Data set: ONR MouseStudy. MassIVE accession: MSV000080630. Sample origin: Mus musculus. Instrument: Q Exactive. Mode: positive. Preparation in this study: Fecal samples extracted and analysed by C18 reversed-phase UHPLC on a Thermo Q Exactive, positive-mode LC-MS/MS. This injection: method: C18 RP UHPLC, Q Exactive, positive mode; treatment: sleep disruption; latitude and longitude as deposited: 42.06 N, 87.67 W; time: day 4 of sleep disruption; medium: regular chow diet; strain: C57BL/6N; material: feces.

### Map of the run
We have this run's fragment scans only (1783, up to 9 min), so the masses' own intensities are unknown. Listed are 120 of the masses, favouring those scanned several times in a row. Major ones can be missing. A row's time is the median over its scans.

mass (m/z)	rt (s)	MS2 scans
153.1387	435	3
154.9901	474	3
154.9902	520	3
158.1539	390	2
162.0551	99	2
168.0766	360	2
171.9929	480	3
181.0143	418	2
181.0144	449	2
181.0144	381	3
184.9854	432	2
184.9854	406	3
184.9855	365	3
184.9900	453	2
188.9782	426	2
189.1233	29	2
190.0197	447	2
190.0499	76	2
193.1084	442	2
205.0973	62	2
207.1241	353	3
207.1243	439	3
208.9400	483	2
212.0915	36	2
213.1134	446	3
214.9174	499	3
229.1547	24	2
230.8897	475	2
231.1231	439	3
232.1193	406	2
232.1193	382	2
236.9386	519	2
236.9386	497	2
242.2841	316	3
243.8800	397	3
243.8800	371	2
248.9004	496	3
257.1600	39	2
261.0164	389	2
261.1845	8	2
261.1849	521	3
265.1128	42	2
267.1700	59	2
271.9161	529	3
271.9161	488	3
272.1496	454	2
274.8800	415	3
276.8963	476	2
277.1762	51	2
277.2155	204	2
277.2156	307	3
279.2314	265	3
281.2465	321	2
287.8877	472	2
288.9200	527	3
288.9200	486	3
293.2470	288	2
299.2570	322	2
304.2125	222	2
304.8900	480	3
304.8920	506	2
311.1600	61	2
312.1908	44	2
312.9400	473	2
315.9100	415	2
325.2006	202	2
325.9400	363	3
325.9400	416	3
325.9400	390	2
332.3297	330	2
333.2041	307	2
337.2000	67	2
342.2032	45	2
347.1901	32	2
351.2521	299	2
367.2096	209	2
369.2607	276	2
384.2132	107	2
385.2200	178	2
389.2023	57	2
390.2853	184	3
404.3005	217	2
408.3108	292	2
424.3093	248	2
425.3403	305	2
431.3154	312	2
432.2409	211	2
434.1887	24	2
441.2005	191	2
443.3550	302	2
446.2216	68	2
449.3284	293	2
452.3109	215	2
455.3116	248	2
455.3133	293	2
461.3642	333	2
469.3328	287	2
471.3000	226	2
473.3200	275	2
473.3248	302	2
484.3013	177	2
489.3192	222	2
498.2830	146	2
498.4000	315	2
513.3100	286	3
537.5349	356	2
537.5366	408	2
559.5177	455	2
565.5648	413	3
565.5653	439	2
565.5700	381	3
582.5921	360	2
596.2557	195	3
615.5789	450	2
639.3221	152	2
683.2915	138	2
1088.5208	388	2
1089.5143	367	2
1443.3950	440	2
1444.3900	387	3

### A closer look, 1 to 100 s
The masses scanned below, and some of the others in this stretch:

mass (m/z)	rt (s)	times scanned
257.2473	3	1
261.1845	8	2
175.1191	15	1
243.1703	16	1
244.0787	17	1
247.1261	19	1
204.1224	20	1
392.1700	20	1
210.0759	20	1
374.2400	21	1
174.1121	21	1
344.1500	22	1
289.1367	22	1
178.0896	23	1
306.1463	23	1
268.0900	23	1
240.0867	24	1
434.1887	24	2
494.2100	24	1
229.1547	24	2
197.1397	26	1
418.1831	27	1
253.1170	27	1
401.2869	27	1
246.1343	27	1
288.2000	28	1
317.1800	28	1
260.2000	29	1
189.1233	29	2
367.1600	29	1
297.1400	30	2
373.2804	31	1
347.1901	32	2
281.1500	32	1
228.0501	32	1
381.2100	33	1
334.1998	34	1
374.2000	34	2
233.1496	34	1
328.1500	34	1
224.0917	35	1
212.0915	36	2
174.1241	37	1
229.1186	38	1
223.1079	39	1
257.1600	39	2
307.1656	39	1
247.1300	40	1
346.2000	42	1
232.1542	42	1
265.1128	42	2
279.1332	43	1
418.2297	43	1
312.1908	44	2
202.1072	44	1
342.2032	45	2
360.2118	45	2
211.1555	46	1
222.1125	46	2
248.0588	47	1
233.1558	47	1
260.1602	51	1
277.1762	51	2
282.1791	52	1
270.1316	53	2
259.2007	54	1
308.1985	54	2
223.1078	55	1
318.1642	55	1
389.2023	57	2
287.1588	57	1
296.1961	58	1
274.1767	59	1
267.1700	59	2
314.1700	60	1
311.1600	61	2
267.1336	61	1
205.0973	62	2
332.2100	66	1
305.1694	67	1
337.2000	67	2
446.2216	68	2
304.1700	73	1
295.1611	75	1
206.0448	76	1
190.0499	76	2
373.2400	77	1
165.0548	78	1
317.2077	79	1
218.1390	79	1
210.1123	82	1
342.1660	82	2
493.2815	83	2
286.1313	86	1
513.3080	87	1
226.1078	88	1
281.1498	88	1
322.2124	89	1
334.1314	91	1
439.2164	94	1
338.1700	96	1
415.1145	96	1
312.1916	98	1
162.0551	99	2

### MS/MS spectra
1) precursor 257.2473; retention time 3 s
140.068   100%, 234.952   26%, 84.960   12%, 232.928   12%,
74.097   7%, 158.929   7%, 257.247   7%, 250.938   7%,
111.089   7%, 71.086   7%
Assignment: Fragments with one fitting formula: 71.086 C5H11+.

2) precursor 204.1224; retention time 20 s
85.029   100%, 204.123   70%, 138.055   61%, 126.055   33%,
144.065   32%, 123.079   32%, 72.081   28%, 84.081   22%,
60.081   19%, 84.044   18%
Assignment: The ion is C9H18NO4+. Confidence 1.00.
Peak assignments:
- 204.123 = C9H18NO4+ precursor
- 144.065 = C6H10NO3+ (loss of C3H8O)
- 138.055 = C7H8NO2+
- 126.055 = C6H8NO2+
- 85.029 = C4H5O2+
- 84.081 = C5H10N+
- 84.044 = C4H6NO+
- 72.081 = C4H10N+
- 60.081 = C3H10N+

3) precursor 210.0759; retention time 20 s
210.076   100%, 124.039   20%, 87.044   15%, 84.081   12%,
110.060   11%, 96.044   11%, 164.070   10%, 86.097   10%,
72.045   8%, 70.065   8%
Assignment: The ion is C10H12NO4+. Confidence 0.97.
Peak assignments:
- 210.076 = C10H12NO4+ precursor
- 164.070 = C9H10NO2+ (loss of CH2O2)
- 124.039 = C6H6NO2+ (loss of C4H6O2)
- 110.060 = C6H8NO+
- 96.044 = C5H6NO+
- 87.044 = C4H7O2+
- 72.045 = C3H6NO+
- 70.065 = C4H8N+

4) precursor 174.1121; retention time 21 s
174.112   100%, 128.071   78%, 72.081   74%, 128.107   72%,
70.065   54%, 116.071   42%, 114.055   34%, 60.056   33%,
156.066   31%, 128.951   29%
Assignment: Ion C8H16NO3+, likely [M+H]+ of C8H15NO3; structure open. Confidence 0.94.
Peak assignments:
- 174.112 = C8H16NO3+ precursor
- 128.107 = C7H14NO+ (loss of CH2O2)
- 128.071 = C6H10NO2+ (loss of C2H6O)
- 116.071 = C5H10NO2+ (loss of C3H6O)
- 114.055 = C5H8NO2+ (loss of C3H8O)
- 72.081 = C4H10N+
- 70.065 = C4H8N+

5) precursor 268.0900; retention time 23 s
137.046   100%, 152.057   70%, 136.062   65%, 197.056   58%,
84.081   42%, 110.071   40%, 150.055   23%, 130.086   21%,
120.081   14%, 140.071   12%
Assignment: Fragments with one fitting formula: 84.081 C5H10N+. Commonly read as 84.081 (lysine or pipecolate immonium), though other structures fit. Formula candidates: C9H15N3NaO5+ 0.11.

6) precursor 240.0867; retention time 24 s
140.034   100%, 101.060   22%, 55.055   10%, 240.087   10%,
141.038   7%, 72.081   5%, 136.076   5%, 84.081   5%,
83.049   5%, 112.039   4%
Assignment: The ion is C11H14NO5+. Confidence 1.00. Class: Pyridines and derivatives.
Peak assignments:
- 240.087 = C11H14NO5+ precursor
- 140.034 = C6H6NO3+
- 136.076 = C8H10NO+
- 112.039 = C5H6NO2+
- 101.060 = C5H9O2+
- 84.081 = C5H10N+
- 83.049 = C5H7O+
- 72.081 = C4H10N+
- 55.055 = C4H7+

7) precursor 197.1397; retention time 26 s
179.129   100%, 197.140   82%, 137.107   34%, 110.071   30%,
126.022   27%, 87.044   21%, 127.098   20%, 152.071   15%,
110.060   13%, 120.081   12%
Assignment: The ion is C9H17N4O+. Confidence 0.93.
Peak assignments:
- 197.140 = C9H17N4O+ precursor
- 179.129 = C9H15N4+ (loss of H2O)
- 137.107 = C8H13N2+ (loss of CH4N2O)
- 127.098 = C5H11N4+ (loss of C4H6O)
- 120.081 = C8H10N+ (loss of CH7N3O)
- 110.071 = C5H8N3+ (loss of C4H9NO)
- 110.060 = C6H8NO+ (loss of C3H9N3)

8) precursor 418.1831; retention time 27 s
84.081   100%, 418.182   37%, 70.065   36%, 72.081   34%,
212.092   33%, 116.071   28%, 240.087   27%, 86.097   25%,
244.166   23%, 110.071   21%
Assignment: Ion C17H28N3O9+, likely [M+H]+ of C17H27N3O9; structure open. Confidence 0.95. Class: Carboxylic acids and derivatives.
Peak assignments:
- 418.182 = C17H28N3O9+ precursor
- 244.166 = C11H22N3O3+
- 240.087 = C11H14NO5+
- 212.092 = C10H14NO4+
- 116.071 = C5H10NO2+
- 110.071 = C5H8N3+
- 86.097 = C5H12N+
- 84.081 = C5H10N+
- 72.081 = C4H10N+
- 70.065 = C4H8N+

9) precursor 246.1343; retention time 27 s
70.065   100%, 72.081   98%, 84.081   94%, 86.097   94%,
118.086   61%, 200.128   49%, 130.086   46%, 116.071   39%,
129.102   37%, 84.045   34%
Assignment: Ion C11H20NO5+, likely [M+H]+ of C11H19NO5; structure open. Confidence 0.92. Class: Carboxylic acids and derivatives.
Peak assignments:
- 200.128 = C10H18NO3+ (loss of CH2O2)
- 130.086 = C6H12NO2+
- 118.086 = C5H12NO2+
- 116.071 = C5H10NO2+
- 86.097 = C5H12N+
- 84.081 = C5H10N+
- 84.045 = C4H6NO+
- 72.081 = C4H10N+
- 70.065 = C4H8N+

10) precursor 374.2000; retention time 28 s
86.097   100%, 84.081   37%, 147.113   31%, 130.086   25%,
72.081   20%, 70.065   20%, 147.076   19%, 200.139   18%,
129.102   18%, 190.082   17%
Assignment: Ion C15H28N5O6+, likely [M+H]+ of C15H27N5O6; structure open. Confidence 0.99. Class: Polypeptides.
Peak assignments:
- 200.139 = C9H18N3O2+
- 190.082 = C6H12N3O4+
- 147.113 = C6H15N2O2+
- 147.076 = C5H11N2O3+
- 130.086 = C6H12NO2+
- 129.102 = C6H13N2O+
- 86.097 = C5H12N+
- 84.081 = C5H10N+
- 72.081 = C4H10N+
- 70.065 = C4H8N+

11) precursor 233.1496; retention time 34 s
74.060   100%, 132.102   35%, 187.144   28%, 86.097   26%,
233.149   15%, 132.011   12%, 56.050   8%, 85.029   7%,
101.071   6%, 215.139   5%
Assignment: The ion is C10H21N2O4+. Confidence 1.00. Class: Carboxylic acids and derivatives.
Peak assignments:
- 233.149 = C10H21N2O4+ precursor
- 215.139 = C10H19N2O3+ (loss of H2O)
- 187.144 = C9H19N2O2+ (loss of CH2O2)
- 132.102 = C6H14NO2+
- 101.071 = C4H9N2O+
- 86.097 = C5H12N+
- 85.029 = C4H5O2+
- 74.060 = C3H8NO+
- 56.050 = C3H6N+

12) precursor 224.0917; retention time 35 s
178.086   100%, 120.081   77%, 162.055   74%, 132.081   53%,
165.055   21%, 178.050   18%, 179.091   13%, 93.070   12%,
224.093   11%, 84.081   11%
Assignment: Ion C11H14NO4+, likely [M+H]+ of C11H13NO4; structure open. Confidence 0.96. Class: Carboxylic acids and derivatives.
Peak assignments:
- 224.093 = C11H14NO4+ precursor
- 178.086 = C10H12NO2+ (loss of CH2O2)
- 178.050 = C9H8NO3+ (loss of C2H6O)
- 165.055 = C9H9O3+ (loss of C2H5NO)
- 162.055 = C9H8NO2+ (loss of C2H6O2)
- 132.081 = C9H10N+ (loss of C2H4O4)
- 120.081 = C8H10N+
- 93.070 = C7H9+
- 84.081 = C5H10N+

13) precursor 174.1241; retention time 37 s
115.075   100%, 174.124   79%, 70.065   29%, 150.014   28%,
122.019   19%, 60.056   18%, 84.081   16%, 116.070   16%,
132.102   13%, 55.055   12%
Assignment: Ion C7H16N3O2+, likely [M+H]+ of C7H15N3O2; structure open. Confidence 0.98.
Peak assignments:
- 174.124 = C7H16N3O2+ precursor
- 132.102 = C6H14NO2+ (loss of CH2N2)
- 116.070 = C5H10NO2+ (loss of C2H6N2)
- 115.075 = C6H11O2+ (loss of CH5N3)
- 84.081 = C5H10N+ (loss of C2H6N2O2)
- 70.065 = C4H8N+
- 55.055 = C4H7+

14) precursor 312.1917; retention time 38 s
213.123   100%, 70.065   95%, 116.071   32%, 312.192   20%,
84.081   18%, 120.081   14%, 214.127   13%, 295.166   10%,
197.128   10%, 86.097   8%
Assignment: Ion C15H26N3O4+, likely [M+H]+ of C15H25N3O4; structure open. Confidence 0.95.
Peak assignments:
- 312.192 = C15H26N3O4+ precursor
- 295.166 = C15H23N2O4+ (loss of NH3)
- 213.123 = C10H17N2O3+ (loss of C5H9NO)
- 197.128 = C10H17N2O2+
- 120.081 = C8H10N+
- 116.071 = C5H10NO2+
- 86.097 = C5H12N+
- 84.081 = C5H10N+
- 70.065 = C4H8N+
Chance of each structure for C15H25N3O4 [M+H]+:
- NCCCCC(=O)N1CCCC1C(=O)N1CCCC1C(=O)O (in silico) 0.16
- Val-pro-pro, CC(C)C(N)C(=O)N1CCCC1C(=O)N1CCCC1C(=O)O 0.08
- not listed 0.76

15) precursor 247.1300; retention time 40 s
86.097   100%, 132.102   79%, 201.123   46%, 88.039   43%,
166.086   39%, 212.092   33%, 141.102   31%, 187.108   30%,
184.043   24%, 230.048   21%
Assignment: aspartylleucine, C10H18N2O5, [M+H]+, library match (level 2). SMILES CC(C)CC(NC(=O)C(N)CC(=O)O)C(=O)O No standard was run, so an isomer is possible.
Peak assignments:
- 212.092 = C10H14NO4+ (loss of H2O + NH3)
- 201.123 = C9H17N2O3+ (loss of CH2O2)
- 187.108 = C8H15N2O3+ (loss of C2H4O2)
- 166.086 = C9H12NO2+
- 141.102 = C7H13N2O+
- 132.102 = C6H14NO2+
- 88.039 = C3H6NO2+
- 86.097 = C5H12N+

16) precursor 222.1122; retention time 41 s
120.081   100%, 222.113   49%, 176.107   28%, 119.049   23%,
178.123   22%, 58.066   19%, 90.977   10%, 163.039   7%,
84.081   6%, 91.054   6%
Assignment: The ion is C12H16NO3+. Confidence 1.00.
Peak assignments:
- 222.113 = C12H16NO3+ precursor
- 178.123 = C11H16NO+ (loss of CO2)
- 176.107 = C11H14NO+ (loss of CH2O2)
- 163.039 = C9H7O3+ (loss of C3H9N)
- 120.081 = C8H10N+
- 119.049 = C8H7O+
- 91.054 = C7H7+
- 84.081 = C5H10N+
- 58.066 = C3H8N+

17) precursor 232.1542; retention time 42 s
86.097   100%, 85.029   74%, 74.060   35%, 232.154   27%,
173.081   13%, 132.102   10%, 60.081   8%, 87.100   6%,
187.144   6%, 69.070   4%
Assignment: acylcarnitine; CAR 4:0; C11H21NO4; [M+H]+.
Peak assignments:
- 232.154 = C11H22NO4+ precursor
- 173.081 = C8H13O4+ (loss of C3H9N)
- 132.102 = C6H14NO2+
- 86.097 = C5H12N+
- 85.029 = C4H5O2+
- 74.060 = C3H8NO+
- 69.070 = C5H9+
- 60.081 = C3H10N+

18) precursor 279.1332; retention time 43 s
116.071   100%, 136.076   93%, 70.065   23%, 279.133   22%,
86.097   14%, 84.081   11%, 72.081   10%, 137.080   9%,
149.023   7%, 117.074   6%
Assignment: [M+H]+, C14H18N2O4, NC(Cc1ccc(O)cc1)C(=O)N1CCCC1C(=O)O, tyrosyl-proline [level 2]. Compound class: Carboxylic acids and derivatives.
Peak assignments:
- 279.133 = C14H19N2O4+ precursor
- 149.023 = C8H5O3+
- 136.076 = C8H10NO+ tyrosine immonium
- 116.071 = C5H10NO2+
- 86.097 = C5H12N+
- 84.081 = C5H10N+
- 72.081 = C4H10N+
- 70.065 = C4H8N+ pyrrolinium (proline/pyrrolidine immonium)

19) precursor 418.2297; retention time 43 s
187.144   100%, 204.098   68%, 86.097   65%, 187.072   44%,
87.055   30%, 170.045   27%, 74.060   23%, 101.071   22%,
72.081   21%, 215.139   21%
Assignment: Ion C17H32N5O7+, likely [M+H]+ of C17H31N5O7; structure open. Confidence 0.98. Class: Polypeptides.
Peak assignments:
- 215.139 = C10H19N2O3+
- 204.098 = C7H14N3O4+
- 187.144 = C9H19N2O2+
- 187.072 = C7H11N2O4+
- 101.071 = C4H9N2O+
- 87.055 = C3H7N2O+
- 86.097 = C5H12N+
- 74.060 = C3H8NO+
- 72.081 = C4H10N+
Chance of each structure for C17H31N5O7 [M+H]+:
- CC(C)CC(NC(=O)C(N)C(C)O)C(=O)NC(CC(N)=O)C(=O)NC(C)C(=O)O (in silico) 0.10
- CCC(C)C(NC(=O)C(N)C(C)O)C(=O)NC(CC(N)=O)C(=O)NC(C)C(=O)O (in silico) 0.04
- not listed 0.86

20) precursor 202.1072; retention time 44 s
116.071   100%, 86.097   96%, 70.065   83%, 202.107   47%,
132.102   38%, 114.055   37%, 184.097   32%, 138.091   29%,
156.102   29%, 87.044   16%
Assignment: Ion C9H16NO4+, likely [M+H]+ of C9H15NO4; structure open. Confidence 0.99. Class: Carboxylic acids and derivatives.
Peak assignments:
- 202.107 = C9H16NO4+ precursor
- 184.097 = C9H14NO3+ (loss of H2O)
- 156.102 = C8H14NO2+ (loss of CH2O2)
- 138.091 = C8H12NO+ (loss of CH2O2 + H2O)
- 132.102 = C6H14NO2+ (loss of C3H2O2)
- 116.071 = C5H10NO2+ (loss of C4H6O2)
- 114.055 = C5H8NO2+ (loss of C4H8O2)
- 87.044 = C4H7O2+
- 86.097 = C5H12N+
- 70.065 = C4H8N+
Chance of each structure for C9H15NO4 [M+H]+:
- 3-hydroxybutyroyl proline, CC(O)CC(=O)N1CCCC1C(=O)O (in silico) 0.06
- CC(CO)C(=O)N1CCCC1C(=O)O 0.05
- 1-(4-hydroxybutanoyl)pyrrolidine-2-carboxylic acid, O=C(O)C1CCCN1C(=O)CCCO 0.04
- not listed 0.85

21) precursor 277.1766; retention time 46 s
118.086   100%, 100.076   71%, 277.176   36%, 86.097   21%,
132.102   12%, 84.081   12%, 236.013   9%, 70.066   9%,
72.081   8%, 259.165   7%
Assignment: Ion C12H25N2O5+, likely [M+H]+ of C12H24N2O5; structure open. Confidence 0.98. Class: Carboxylic acids and derivatives.
Peak assignments:
- 277.176 = C12H25N2O5+ precursor
- 259.165 = C12H23N2O4+ (loss of H2O)
- 132.102 = C6H14NO2+
- 118.086 = C5H12NO2+
- 100.076 = C5H10NO+
- 86.097 = C5H12N+
- 84.081 = C5H10N+
- 72.081 = C4H10N+
- 70.066 = C4H8N+

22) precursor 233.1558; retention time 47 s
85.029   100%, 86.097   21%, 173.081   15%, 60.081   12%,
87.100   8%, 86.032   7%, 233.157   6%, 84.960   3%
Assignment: The ion is C11H22NO4+. Confidence 0.91. Class: Fatty Acyls. What was isolated is the M+1 isotope of that ion.

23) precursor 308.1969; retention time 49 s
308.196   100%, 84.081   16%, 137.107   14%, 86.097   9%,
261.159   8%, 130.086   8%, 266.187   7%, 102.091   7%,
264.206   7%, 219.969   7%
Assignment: The ion is C16H26N3O3+. Confidence 0.99.
Peak assignments:
- 308.196 = C16H26N3O3+ precursor
- 266.187 = C14H24N3O2+ (loss of C2H2O)
- 264.206 = C15H26N3O+ (loss of CO2)
- 261.159 = C15H21N2O2+ (loss of CH5NO)
- 137.107 = C8H13N2+
- 130.086 = C6H12NO2+
- 102.091 = C5H12NO+
- 86.097 = C5H12N+
- 84.081 = C5H10N+

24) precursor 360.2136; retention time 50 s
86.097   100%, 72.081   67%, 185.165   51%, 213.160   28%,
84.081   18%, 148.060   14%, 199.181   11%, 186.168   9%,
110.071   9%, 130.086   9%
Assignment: Ion C16H30N3O6+, likely [M+H]+ of C16H29N3O6; structure open. Confidence 0.96.
Peak assignments:
- 213.160 = C11H21N2O2+
- 199.181 = C11H23N2O+
- 185.165 = C10H21N2O+
- 148.060 = C5H10NO4+
- 130.086 = C6H12NO2+
- 110.071 = C5H8N3+
- 86.097 = C5H12N+
- 84.081 = C5H10N+
- 72.081 = C4H10N+
Chance of each structure for C16H29N3O6 [M+H]+:
- Leu-Val-Glu, CC(C)CC(N)C(=O)NC(C(=O)NC(CCC(=O)O)C(=O)O)C(C)C 0.08
- Val-Leu-Glu, CC(C)CC(NC(=O)C(N)C(C)C)C(=O)NC(CCC(=O)O)C(=O)O 0.06
- not listed 0.86

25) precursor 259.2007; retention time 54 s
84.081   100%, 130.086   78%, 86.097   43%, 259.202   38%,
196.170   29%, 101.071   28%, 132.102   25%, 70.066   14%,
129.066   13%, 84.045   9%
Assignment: Ion C13H27N2O3+, likely [M+H]+ of C13H26N2O3; structure open. Confidence 0.95. Class: Carboxylic acids and derivatives.
Peak assignments:
- 259.202 = C13H27N2O3+ precursor
- 196.170 = C12H22NO+ (loss of CH5NO2)
- 132.102 = C6H14NO2+
- 130.086 = C6H12NO2+
- 129.066 = C5H9N2O2+
- 101.071 = C4H9N2O+
- 86.097 = C5H12N+
- 84.081 = C5H10N+
- 84.045 = C4H6NO+
- 70.066 = C4H8N+

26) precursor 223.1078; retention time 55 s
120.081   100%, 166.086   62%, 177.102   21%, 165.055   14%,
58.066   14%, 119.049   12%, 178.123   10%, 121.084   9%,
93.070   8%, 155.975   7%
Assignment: Putatively Glycyl-L-phenylalanine (C11H14N2O3, [M+H]+): NCC(=O)NC(Cc1ccccc1)C(=O)O. (Organic acids and derivatives / Carboxylic acids and derivatives).
Peak assignments:
- 177.102 = C10H13N2O+ (loss of CH2O2)
- 166.086 = C9H12NO2+ (loss of C2H3NO)
- 165.055 = C9H9O3+ (loss of C2H6N2)
- 120.081 = C8H10N+ phenylalanine immonium
- 119.049 = C8H7O+
- 93.070 = C7H9+
- 58.066 = C3H8N+

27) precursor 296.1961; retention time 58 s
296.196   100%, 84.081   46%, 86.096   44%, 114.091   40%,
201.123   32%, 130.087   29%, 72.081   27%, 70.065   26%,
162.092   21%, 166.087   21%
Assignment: C15H26N3O3+ fits the precursor's mass; [M+H]+ of C15H25N3O3. Structure not assigned.
Peak assignments:
- 296.196 = C15H26N3O3+ precursor
- 201.123 = C9H17N2O3+ (loss of C6H9N)
- 166.087 = C9H12NO2+
- 162.092 = C10H12NO+
- 130.087 = C6H12NO2+
- 114.091 = C6H12NO+
- 86.096 = C5H12N+
- 84.081 = C5H10N+
- 72.081 = C4H10N+
- 70.065 = C4H8N+

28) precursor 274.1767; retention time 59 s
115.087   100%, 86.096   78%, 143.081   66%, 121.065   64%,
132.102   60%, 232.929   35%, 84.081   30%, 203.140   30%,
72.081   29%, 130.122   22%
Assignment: Ion C12H24N3O4+, likely [M+H]+ of C12H23N3O4; structure open. Confidence 0.97.
Peak assignments:
- 203.140 = C9H19N2O3+ (loss of C3H5NO)
- 143.081 = C6H11N2O2+
- 132.102 = C6H14NO2+
- 130.122 = C7H16NO+
- 121.065 = C8H9O+
- 115.087 = C5H11N2O+
- 86.096 = C5H12N+
- 84.081 = C5H10N+
- 72.081 = C4H10N+

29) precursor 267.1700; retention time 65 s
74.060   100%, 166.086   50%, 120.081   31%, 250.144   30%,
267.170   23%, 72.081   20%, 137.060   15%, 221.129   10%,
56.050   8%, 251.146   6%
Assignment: The ion is C14H23N2O3+. Confidence 1.00. Class: Phenols.
Peak assignments:
- 267.170 = C14H23N2O3+ precursor
- 250.144 = C14H20NO3+ (loss of NH3)
- 221.129 = C12H17N2O2+ (loss of C2H6O)
- 166.086 = C9H12NO2+
- 137.060 = C8H9O2+
- 120.081 = C8H10N+
- 74.060 = C3H8NO+
- 72.081 = C4H10N+
- 56.050 = C3H6N+

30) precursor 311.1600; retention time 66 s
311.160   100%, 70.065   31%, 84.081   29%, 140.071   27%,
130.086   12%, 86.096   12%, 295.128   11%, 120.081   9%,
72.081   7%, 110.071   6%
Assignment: Tentative composition C15H23N2O5+. Confidence 0.86.
Peak assignments:
- 311.160 = C15H23N2O5+ precursor
- 295.128 = C14H19N2O5+ (loss of CH4)
- 140.071 = C7H10NO2+
- 130.086 = C6H12NO2+
- 120.081 = C8H10N+
- 86.096 = C5H12N+
- 84.081 = C5H10N+
- 72.081 = C4H10N+
- 70.065 = C4H8N+

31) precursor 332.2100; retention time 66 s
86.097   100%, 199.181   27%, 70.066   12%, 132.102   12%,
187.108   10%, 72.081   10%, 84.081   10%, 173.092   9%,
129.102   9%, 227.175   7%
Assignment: Fragments with one fitting formula: 86.097 C5H12N+, 84.081 C5H10N+, 72.081 C4H10N+, 70.066 C4H8N+. Commonly read as 86.097 (leucine or isoleucine immonium), though other structures fit.

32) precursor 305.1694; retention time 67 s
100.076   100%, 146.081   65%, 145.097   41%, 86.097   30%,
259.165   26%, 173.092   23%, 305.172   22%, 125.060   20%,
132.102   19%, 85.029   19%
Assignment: Ion C13H25N2O6+, likely [M+H]+ of C13H24N2O6; structure open. Confidence 0.95. Class: Carboxylic acids and derivatives.
Peak assignments:
- 305.172 = C13H25N2O6+ precursor
- 259.165 = C12H23N2O4+ (loss of CH2O2)
- 173.092 = C7H13N2O3+
- 146.081 = C6H12NO3+
- 145.097 = C6H13N2O2+
- 132.102 = C6H14NO2+
- 125.060 = C7H9O2+
- 100.076 = C5H10NO+
- 86.097 = C5H12N+
- 85.029 = C4H5O2+
Chance of each structure for C13H24N2O6 [M+H]+:
- CCC(C)C(NC(=O)C(NC(C)C(=O)O)C(C)O)C(=O)O (in silico) 0.05
- CCC(C)C(NC(=O)C(C)NC(C(=O)O)C(C)O)C(=O)O (in silico) 0.05
- not listed 0.90

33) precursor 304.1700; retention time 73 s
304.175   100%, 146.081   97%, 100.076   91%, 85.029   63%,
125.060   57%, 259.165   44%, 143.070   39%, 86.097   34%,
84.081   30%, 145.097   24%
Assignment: Fragments with one fitting formula: 146.081 C6H12NO3+, 145.097 C6H13N2O2+, 86.097 C5H12N+, 85.029 C4H5O2+, 84.081 C5H10N+. Commonly read as 86.097 (leucine or isoleucine immonium), 84.081 (lysine or pipecolate immonium), though other structures fit.

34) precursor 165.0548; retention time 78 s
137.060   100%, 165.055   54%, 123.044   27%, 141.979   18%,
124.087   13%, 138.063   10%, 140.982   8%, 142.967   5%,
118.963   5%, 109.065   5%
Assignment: The ion is C9H9O3+. Confidence 1.00.
Peak assignments:
- 165.055 = C9H9O3+ precursor
- 137.060 = C8H9O2+ (loss of CO)
- 123.044 = C7H7O2+ (loss of C2H2O)
- 109.065 = C7H9O+ (loss of C2O2)

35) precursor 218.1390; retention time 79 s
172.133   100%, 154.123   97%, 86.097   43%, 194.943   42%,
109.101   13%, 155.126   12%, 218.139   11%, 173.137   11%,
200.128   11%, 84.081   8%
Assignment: The ion is C10H20NO4+. Confidence 1.00. Class: Carboxylic acids and derivatives.
Peak assignments:
- 218.139 = C10H20NO4+ precursor
- 200.128 = C10H18NO3+ (loss of H2O)
- 172.133 = C9H18NO2+ (loss of CH2O2)
- 154.123 = C9H16NO+ (loss of CH2O2 + H2O)
- 109.101 = C8H13+
- 86.097 = C5H12N+
- 84.081 = C5H10N+

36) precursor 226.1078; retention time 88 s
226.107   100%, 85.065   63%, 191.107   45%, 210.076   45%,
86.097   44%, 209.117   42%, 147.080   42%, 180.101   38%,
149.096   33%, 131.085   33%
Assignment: Ion C11H16NO4+, likely [M+H]+ of C11H15NO4; structure open. Confidence 0.76.
Peak assignments:
- 226.107 = C11H16NO4+ precursor
- 210.076 = C10H12NO4+ (loss of CH4)
- 180.101 = C10H14NO2+ (loss of CH2O2)
- 149.096 = C10H13O+ (loss of CH3NO3)
- 147.080 = C10H11O+ (loss of CH5NO3)
- 131.085 = C10H11+ (loss of CH5NO4)
- 86.097 = C5H12N+
- 85.065 = C5H9O+

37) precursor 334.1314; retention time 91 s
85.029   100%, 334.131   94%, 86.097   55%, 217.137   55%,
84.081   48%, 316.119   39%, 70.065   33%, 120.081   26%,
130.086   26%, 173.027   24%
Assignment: Ion C14H24NO6S+, likely [M+H]+ of C14H23NO6S; structure open. Confidence 0.93.
Peak assignments:
- 334.131 = C14H24NO6S+ precursor
- 173.027 = C7H9O3S+
- 130.086 = C6H12NO2+
- 120.081 = C8H10N+
- 86.097 = C5H12N+
- 85.029 = C4H5O2+
- 84.081 = C5H10N+
- 70.065 = C4H8N+

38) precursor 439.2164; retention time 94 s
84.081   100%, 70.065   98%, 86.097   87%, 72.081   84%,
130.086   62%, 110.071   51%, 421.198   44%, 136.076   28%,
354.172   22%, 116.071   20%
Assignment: Fragments with one fitting formula: 116.071 C5H10NO2+, 86.097 C5H12N+, 84.081 C5H10N+, 72.081 C4H10N+, 70.065 C4H8N+. Commonly read as 86.097 (leucine or isoleucine immonium), 84.081 (lysine or pipecolate immonium), 70.065 (proline immonium), though other structures fit.

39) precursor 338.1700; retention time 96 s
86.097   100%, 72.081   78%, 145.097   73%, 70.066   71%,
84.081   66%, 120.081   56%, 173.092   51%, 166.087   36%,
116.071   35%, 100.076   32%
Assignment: Ion C16H24N3O5+, likely [M+H]+ of C16H23N3O5; structure open. Confidence 0.97.
Peak assignments:
- 173.092 = C7H13N2O3+
- 166.087 = C9H12NO2+
- 145.097 = C6H13N2O2+
- 120.081 = C8H10N+
- 116.071 = C5H10NO2+
- 100.076 = C5H10NO+
- 86.097 = C5H12N+
- 84.081 = C5H10N+
- 72.081 = C4H10N+
- 70.066 = C4H8N+

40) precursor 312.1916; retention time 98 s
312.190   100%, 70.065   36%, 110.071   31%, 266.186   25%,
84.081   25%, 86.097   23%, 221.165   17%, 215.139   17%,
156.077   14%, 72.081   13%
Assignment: Level 4: C15H25N3O4 | [M+H]+.
Peak assignments:
- 312.190 = C15H26N3O4+ precursor
- 266.186 = C14H24N3O2+ (loss of CH2O2)
- 221.165 = C13H21N2O+ (loss of C2H5NO3)
- 215.139 = C10H19N2O3+ (loss of C5H7NO)
- 156.077 = C6H10N3O2+
- 110.071 = C5H8N3+
- 86.097 = C5H12N+
- 84.081 = C5H10N+
- 72.081 = C4H10N+
- 70.065 = C4H8N+

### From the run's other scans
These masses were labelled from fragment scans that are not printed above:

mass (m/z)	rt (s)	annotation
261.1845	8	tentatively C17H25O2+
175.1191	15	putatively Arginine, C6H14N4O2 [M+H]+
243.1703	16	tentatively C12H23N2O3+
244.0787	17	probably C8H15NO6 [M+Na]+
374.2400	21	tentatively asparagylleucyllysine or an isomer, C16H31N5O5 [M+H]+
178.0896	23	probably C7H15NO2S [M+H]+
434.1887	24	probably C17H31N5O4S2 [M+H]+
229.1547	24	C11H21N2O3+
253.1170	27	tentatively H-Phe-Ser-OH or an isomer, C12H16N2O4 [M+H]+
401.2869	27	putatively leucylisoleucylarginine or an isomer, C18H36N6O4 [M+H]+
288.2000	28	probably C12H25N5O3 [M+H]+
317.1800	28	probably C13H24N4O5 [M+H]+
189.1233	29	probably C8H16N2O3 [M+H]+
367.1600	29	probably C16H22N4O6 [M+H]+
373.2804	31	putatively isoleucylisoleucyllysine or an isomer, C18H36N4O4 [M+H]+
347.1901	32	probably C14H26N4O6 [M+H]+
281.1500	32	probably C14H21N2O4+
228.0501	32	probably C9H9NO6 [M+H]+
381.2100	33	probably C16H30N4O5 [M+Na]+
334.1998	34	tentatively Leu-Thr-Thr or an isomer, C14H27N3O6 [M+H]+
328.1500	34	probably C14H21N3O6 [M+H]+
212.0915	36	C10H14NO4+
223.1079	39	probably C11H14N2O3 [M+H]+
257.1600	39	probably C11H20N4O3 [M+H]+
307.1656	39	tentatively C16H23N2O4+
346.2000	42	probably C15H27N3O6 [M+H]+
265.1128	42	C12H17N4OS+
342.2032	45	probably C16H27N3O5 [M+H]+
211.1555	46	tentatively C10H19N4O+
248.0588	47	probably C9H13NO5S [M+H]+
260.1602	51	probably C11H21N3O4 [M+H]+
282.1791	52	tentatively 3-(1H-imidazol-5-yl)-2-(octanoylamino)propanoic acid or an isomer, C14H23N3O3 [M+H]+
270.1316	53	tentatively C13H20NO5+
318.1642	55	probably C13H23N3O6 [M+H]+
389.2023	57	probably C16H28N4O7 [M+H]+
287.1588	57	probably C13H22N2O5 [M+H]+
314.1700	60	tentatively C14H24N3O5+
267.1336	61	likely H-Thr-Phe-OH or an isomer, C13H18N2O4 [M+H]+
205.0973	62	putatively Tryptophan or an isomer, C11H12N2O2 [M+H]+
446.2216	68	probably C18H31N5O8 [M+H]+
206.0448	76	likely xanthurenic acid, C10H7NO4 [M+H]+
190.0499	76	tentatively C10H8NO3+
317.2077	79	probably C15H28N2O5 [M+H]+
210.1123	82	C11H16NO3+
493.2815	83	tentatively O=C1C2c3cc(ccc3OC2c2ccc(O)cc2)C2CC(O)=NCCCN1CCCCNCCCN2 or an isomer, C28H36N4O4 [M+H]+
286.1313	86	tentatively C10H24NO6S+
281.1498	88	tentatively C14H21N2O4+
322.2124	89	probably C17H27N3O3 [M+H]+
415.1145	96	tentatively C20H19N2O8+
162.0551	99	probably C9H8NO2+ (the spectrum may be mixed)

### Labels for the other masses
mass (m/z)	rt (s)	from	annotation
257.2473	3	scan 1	not assigned
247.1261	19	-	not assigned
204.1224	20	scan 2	C9H18NO4+
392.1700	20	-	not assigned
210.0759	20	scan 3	C10H12NO4+
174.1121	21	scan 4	probably C8H15NO3 [M+H]+
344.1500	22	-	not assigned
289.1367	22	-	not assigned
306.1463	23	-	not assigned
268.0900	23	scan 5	not assigned
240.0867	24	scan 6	C11H14NO5+
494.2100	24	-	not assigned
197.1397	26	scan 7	C9H17N4O+
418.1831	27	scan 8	probably C17H27N3O9 [M+H]+
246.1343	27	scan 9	probably C11H19NO5 [M+H]+
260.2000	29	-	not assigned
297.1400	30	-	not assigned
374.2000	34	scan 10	probably C15H27N5O6 [M+H]+
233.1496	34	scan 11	C10H21N2O4+
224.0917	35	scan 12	probably C11H13NO4 [M+H]+
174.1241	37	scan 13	probably C7H15N3O2 [M+H]+
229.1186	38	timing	probably [M+H-H2O]+ of the molecule that gives 247.1300 (putatively aspartylleucine or an isomer)
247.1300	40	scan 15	putatively aspartylleucine or an isomer, C10H18N2O5 [M+H]+
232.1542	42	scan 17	CAR 4:0, C11H21NO4 [M+H]+
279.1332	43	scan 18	putatively tyrosyl-proline, C14H18N2O4 [M+H]+
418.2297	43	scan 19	probably C17H31N5O7 [M+H]+
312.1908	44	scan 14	probably C15H25N3O4 [M+H]+
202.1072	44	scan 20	probably C9H15NO4 [M+H]+
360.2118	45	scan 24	probably C16H29N3O6 [M+H]+
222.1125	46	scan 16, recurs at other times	C12H16NO3+ (perhaps background, or a peak's tail)
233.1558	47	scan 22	perhaps an isotope peak of C11H22NO4+
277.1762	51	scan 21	probably C12H24N2O5 [M+H]+
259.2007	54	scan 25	probably C13H26N2O3 [M+H]+
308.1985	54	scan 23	C16H26N3O3+
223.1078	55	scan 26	putatively Glycyl-L-phenylalanine, C11H14N2O3 [M+H]+
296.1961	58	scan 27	probably C15H25N3O3 [M+H]+
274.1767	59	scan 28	probably C12H23N3O4 [M+H]+
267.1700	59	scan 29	C14H23N2O3+
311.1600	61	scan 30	tentatively C15H23N2O5+
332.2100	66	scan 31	not assigned
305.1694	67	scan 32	probably C13H24N2O6 [M+H]+
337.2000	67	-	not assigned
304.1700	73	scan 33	not assigned
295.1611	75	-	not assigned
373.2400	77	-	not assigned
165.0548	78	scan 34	C9H9O3+
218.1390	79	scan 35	C10H20NO4+
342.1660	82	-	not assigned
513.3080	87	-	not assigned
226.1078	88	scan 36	probably C11H15NO4 [M+H]+
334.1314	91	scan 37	probably C14H23NO6S [M+H]+
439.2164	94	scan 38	not assigned
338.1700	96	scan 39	probably C16H23N3O5 [M+H]+
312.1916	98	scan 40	probably C15H25N3O4 [M+H]+

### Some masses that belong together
- At 40 s, 2 masses probably come from one molecule, putatively aspartylleucine or an isomer (C10H18N2O5): 247.1300 [M+H]+ and 229.1186 [M+H-H2O]+.